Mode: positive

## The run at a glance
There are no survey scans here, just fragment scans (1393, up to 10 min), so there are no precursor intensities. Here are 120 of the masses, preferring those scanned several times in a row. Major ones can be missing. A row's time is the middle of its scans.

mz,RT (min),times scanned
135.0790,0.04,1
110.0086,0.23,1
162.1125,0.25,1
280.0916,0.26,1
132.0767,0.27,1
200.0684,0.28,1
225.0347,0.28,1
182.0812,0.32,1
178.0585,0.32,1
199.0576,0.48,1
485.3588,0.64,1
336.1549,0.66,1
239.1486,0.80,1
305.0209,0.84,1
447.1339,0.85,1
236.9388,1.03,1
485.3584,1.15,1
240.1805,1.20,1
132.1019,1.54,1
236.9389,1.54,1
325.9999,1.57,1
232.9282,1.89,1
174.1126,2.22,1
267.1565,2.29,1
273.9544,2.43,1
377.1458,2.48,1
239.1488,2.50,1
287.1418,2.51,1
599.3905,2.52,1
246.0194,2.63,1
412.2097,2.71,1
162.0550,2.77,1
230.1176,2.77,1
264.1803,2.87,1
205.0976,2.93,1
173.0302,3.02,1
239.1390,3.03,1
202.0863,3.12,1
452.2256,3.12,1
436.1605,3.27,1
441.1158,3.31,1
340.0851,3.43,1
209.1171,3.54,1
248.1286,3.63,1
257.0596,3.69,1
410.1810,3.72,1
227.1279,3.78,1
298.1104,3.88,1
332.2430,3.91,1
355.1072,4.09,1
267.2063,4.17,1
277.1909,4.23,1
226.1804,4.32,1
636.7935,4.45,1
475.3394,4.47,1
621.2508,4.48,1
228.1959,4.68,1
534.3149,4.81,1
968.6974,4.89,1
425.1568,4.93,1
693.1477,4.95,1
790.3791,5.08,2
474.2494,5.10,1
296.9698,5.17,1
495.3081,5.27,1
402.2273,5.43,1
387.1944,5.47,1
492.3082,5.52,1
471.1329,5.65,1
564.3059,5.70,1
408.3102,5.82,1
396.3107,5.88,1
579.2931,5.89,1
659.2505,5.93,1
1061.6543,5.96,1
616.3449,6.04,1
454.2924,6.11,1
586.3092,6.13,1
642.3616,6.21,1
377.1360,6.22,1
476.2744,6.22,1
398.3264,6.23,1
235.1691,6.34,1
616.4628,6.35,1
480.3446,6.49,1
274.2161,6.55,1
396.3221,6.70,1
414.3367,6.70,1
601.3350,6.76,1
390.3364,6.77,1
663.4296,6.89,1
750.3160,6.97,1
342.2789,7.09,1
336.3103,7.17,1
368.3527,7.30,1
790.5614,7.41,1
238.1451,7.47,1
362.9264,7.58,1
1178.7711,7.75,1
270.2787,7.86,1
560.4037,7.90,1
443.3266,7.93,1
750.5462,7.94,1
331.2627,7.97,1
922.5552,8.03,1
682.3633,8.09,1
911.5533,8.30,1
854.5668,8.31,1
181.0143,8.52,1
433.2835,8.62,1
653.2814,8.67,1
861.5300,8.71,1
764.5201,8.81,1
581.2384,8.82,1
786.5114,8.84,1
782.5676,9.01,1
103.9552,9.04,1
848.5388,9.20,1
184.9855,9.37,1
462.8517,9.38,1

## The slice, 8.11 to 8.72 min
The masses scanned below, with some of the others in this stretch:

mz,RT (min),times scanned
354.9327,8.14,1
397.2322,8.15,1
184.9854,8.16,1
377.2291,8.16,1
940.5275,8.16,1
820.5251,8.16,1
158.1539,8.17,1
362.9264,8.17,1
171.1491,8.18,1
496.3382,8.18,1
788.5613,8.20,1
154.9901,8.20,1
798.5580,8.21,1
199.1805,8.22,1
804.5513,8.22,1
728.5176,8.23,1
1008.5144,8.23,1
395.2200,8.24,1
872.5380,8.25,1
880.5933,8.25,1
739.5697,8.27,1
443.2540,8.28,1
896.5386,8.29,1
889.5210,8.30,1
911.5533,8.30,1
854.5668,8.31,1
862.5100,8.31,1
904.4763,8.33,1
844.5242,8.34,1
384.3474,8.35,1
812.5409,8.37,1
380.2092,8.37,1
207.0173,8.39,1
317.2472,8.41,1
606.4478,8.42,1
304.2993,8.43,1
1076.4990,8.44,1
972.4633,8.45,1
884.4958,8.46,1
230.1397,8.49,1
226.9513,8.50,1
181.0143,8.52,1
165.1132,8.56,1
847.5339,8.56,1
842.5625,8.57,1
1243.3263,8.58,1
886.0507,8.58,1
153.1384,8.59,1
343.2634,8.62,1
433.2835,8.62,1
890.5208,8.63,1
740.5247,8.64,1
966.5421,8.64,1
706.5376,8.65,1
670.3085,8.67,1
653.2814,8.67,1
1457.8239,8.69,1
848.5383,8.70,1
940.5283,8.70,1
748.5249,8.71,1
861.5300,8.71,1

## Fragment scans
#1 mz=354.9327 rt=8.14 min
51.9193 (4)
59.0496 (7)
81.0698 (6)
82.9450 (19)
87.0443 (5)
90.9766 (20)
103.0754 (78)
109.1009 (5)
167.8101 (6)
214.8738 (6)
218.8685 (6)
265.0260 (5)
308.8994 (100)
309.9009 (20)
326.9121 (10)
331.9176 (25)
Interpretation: Reads as inorganic or metal-containing ion.

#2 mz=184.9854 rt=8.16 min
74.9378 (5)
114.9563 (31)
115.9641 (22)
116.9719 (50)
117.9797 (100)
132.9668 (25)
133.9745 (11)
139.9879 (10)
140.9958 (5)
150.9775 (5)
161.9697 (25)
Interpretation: Reads as inorganic or metal-containing ion.

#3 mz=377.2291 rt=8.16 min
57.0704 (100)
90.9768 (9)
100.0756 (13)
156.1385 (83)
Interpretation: Formula candidates: C17H33N2O7+ 0.16. Low-mass fragments fit 156.1385 C9H18NO+, 100.0756 C5H10NO+, 57.0704 C4H9+.

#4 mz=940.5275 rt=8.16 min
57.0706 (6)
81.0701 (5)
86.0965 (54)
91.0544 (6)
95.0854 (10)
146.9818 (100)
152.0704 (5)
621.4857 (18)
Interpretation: Low-mass fragments fit 95.0854 C7H11+, 91.0544 C7H7+, 86.0965 C5H12N+, 81.0701 C6H9+. Possible markers: 86.0965 (leucine or isoleucine immonium).

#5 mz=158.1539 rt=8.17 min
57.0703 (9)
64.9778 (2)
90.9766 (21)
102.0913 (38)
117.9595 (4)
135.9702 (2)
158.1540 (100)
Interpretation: Ion C9H20NO+, likely [M+H]+ of C9H19NO; structure open.

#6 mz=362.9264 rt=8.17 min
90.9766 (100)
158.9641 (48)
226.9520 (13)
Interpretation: Reads as salt cluster ion.

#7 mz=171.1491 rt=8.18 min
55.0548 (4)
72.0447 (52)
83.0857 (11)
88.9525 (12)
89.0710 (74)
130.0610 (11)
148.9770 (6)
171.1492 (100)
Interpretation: [M+H]+ of C9H18N2O; best candidate, uncertain: 3-Cyclohexyl-1,1-dimethylurea, CN(C)C(=O)NC1CCCCC1.
Chance of each structure for C9H18N2O [M+H]+:
3-Cyclohexyl-1,1-dimethylurea, CN(C)C(=O)NC1CCCCC1, p=55%
other, p=45%

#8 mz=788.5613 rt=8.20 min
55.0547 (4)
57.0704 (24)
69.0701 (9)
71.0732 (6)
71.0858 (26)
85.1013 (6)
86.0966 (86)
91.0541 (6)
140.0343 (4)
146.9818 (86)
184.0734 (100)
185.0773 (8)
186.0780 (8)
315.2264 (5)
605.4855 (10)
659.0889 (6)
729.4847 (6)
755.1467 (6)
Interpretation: Low-mass fragments fit 91.0541 C7H7+, 86.0966 C5H12N+, 71.0858 C5H11+, 69.0701 C5H9+, 57.0704 C4H9+.

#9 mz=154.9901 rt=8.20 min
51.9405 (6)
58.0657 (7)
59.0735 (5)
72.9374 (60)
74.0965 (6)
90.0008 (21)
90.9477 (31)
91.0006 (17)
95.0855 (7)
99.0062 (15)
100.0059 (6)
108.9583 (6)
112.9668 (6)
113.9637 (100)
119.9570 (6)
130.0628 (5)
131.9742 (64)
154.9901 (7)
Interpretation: Reads as inorganic or metal-containing ion.

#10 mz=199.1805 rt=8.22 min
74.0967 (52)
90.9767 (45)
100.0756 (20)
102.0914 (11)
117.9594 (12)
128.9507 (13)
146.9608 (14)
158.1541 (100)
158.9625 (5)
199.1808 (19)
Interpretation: Tentative composition C11H23N2O+.

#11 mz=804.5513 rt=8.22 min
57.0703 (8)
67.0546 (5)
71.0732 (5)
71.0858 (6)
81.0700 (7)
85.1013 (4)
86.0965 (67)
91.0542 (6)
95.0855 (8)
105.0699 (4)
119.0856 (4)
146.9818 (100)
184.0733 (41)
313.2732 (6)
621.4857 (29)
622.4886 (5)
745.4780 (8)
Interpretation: Ion C44H80NNaO8P+, likely [M+Na]+ of C44H80NO8P; structure open.

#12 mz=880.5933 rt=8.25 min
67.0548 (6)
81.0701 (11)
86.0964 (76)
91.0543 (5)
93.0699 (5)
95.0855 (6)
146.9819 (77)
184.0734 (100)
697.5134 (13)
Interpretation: Low-mass fragments fit 95.0855 C7H11+, 91.0543 C7H7+, 86.0964 C5H12N+, 81.0701 C6H9+, 67.0548 C5H7+.

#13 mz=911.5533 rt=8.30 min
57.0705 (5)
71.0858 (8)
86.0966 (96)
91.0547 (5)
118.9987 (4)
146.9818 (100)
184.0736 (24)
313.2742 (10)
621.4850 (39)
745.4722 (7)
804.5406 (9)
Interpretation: Low-mass fragments fit 91.0547 C7H7+, 86.0966 C5H12N+, 71.0858 C5H11+.

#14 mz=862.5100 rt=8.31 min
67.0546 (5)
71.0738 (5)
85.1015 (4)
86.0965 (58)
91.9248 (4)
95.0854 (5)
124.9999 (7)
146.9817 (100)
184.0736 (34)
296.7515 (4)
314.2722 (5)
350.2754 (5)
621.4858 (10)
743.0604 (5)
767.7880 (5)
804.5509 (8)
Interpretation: Low-mass fragments fit 95.0854 C7H11+, 86.0965 C5H12N+.

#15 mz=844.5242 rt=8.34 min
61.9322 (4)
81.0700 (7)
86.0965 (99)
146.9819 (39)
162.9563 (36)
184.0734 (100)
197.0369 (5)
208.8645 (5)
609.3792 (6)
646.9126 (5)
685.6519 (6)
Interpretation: Low-mass fragments fit 86.0965 C5H12N+, 81.0700 C6H9+.

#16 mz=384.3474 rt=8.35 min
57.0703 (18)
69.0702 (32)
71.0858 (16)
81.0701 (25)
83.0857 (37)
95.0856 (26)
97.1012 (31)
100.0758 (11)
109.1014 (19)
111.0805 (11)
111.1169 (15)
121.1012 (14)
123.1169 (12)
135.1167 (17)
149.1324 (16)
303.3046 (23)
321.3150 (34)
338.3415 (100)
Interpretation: Assigned ions: 338.3415 C22H44NO+, 321.3150 C22H41O+, 83.0857 C6H11+. Ion C23H46NO3+, likely [M+H]+ of C23H45NO3; structure open.

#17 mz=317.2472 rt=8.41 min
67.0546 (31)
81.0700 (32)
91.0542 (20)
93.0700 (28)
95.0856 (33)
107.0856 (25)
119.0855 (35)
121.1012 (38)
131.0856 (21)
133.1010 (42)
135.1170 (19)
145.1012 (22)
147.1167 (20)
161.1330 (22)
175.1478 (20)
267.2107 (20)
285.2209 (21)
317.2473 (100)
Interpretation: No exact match. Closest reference: FA 20:5 ethyl ester ([M+H]+ 331.2632), shifted by -14.0157 (-CH2). That gives C21H32O2 ([M+H]+). Suggests one CH2 fewer (demethylated form or lower homolog). Treat the relationship as a lead only.

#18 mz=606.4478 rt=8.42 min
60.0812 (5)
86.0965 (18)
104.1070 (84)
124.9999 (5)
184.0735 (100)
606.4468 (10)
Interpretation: [M+H]+ of LPC 24:1, C32H64NO7P (rule-based lipid annotation).

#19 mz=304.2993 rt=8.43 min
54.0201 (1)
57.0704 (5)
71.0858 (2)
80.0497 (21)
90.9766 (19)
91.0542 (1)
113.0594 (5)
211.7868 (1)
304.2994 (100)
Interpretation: Cetylpyridinium, CCCCCCCCCCCCCCCC[n+]1ccccc1 or a close isomer (C21H38N, [M]+). Likely class: Pyridines and derivatives.

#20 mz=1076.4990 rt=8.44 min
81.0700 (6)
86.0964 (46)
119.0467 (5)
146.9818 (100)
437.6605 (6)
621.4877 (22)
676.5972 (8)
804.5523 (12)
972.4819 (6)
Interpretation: Low-mass fragments fit 86.0964 C5H12N+, 81.0700 C6H9+. Possible markers: 86.0964 (leucine or isoleucine immonium).

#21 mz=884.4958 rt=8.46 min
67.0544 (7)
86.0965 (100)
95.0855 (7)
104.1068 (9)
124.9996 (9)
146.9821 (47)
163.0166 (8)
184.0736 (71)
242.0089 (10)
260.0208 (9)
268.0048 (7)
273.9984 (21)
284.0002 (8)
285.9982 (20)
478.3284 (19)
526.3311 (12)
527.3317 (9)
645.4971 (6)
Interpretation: Low-mass fragments fit 104.1068 C5H14NO+, 95.0855 C7H11+, 86.0965 C5H12N+, 67.0544 C5H7+.

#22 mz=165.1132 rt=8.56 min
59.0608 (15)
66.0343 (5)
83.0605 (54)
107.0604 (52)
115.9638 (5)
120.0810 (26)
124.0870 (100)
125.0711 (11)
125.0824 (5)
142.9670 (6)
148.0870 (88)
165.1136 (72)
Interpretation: Assigned ions: 148.0870 C8H10N3+, 124.0870 C6H10N3+, 107.0604 C6H7N2+, 83.0605 C4H7N2+, 66.0343 C4H4N+, 59.0608 C2H7N2+. Composition C8H13N4+; not identified further.

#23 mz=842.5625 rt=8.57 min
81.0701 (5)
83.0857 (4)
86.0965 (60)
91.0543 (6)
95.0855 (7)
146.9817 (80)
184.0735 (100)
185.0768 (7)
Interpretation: Tentative composition C47H82NNaO8P+.

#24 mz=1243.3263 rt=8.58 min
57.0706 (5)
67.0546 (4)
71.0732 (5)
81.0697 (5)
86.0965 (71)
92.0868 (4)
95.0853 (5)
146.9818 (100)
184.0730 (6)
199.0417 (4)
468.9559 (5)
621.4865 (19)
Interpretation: Low-mass fragments fit 95.0853 C7H11+, 86.0965 C5H12N+.

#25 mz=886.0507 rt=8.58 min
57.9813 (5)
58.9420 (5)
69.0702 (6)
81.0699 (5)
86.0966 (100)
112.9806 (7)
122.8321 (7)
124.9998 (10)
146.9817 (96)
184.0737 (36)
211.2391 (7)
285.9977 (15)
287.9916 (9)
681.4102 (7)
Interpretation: Low-mass fragments fit 86.0966 C5H12N+, 81.0699 C6H9+, 69.0702 C5H9+.

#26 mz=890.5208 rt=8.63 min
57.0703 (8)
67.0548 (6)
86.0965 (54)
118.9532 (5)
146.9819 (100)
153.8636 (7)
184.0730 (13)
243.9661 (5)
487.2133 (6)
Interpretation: Low-mass fragments fit 86.0965 C5H12N+, 67.0548 C5H7+, 57.0703 C4H9+.

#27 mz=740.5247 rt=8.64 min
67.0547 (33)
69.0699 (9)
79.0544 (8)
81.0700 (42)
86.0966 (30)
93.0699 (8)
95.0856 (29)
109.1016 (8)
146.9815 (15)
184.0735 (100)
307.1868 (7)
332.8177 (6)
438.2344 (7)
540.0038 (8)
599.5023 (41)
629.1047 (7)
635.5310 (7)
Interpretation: Composition C41H75NO8P+; not identified further.

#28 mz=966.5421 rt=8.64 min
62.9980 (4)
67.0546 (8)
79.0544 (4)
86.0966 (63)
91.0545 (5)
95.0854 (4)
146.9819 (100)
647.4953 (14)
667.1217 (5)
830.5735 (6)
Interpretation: Low-mass fragments fit 86.0966 C5H12N+, 67.0546 C5H7+. Possible markers: 86.0966 (leucine or isoleucine immonium).

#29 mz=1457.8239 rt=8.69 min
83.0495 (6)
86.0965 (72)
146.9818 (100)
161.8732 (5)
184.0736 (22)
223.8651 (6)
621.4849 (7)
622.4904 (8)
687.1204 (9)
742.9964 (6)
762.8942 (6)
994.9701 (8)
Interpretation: Low-mass fragments fit 86.0965 C5H12N+, 83.0495 C5H7O+.

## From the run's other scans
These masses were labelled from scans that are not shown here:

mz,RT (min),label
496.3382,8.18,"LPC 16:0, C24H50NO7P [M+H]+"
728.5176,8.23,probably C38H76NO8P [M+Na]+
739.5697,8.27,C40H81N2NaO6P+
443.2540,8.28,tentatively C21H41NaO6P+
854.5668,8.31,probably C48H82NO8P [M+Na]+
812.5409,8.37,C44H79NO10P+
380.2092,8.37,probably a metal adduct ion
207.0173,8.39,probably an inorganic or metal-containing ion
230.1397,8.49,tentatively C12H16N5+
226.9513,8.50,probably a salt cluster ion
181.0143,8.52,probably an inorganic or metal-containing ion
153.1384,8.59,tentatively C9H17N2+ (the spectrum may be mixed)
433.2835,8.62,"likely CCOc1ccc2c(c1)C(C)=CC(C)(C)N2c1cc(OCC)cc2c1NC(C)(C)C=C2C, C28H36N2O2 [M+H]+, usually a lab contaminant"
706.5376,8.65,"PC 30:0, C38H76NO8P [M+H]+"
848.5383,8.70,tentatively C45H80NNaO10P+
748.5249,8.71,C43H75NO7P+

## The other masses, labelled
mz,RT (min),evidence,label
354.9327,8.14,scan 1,probably an inorganic or metal-containing ion
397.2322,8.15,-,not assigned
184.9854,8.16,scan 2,probably an inorganic or metal-containing ion
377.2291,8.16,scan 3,not assigned
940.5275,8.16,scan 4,not assigned
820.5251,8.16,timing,probably [M+K]+ of the molecule that gives 804.5513 (C44H80NO8P)
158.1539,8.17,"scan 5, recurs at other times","probably C9H19NO [M+H]+ (perhaps background, or a peak's tail)"
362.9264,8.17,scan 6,probably a salt cluster ion
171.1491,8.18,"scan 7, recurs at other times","tentatively 3-Cyclohexyl-1,1-dimethylurea, C9H18N2O [M+H]+ (perhaps background, or a peak's tail)"
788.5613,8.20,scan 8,not assigned
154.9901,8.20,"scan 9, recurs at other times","probably an inorganic or metal-containing ion (perhaps background, or a peak's tail)"
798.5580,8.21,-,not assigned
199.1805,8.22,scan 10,tentatively C11H23N2O+
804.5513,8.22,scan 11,probably C44H80NO8P [M+Na]+
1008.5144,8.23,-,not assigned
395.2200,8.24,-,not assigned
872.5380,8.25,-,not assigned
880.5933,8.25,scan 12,not assigned
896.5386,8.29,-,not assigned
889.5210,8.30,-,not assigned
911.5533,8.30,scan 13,not assigned
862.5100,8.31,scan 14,not assigned
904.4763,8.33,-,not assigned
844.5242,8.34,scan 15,not assigned
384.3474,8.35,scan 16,probably C23H45NO3 [M+H]+
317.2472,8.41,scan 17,probably C21H32O2 [M+H]+
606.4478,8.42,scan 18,"LPC 24:1, C32H64NO7P [M+H]+"
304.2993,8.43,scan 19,"Cetylpyridinium or an isomer, C21H38N [M]+, usually a lab contaminant"
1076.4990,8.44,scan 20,not assigned
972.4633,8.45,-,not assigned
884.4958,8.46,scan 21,not assigned
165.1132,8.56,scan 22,C8H13N4+
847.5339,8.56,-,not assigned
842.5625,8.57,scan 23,tentatively C47H82NNaO8P+
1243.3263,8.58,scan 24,not assigned
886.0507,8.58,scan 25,not assigned
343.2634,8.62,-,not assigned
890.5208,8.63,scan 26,not assigned
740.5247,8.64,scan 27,C41H75NO8P+
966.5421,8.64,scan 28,not assigned
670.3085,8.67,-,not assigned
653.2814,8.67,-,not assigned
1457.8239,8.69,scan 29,not assigned
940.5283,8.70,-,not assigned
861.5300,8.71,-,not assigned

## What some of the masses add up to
- At 8.22 min, 2 masses probably come from one molecule, C44H80NO8P: 804.5513 [M+Na]+ and 820.5251 [M+K]+.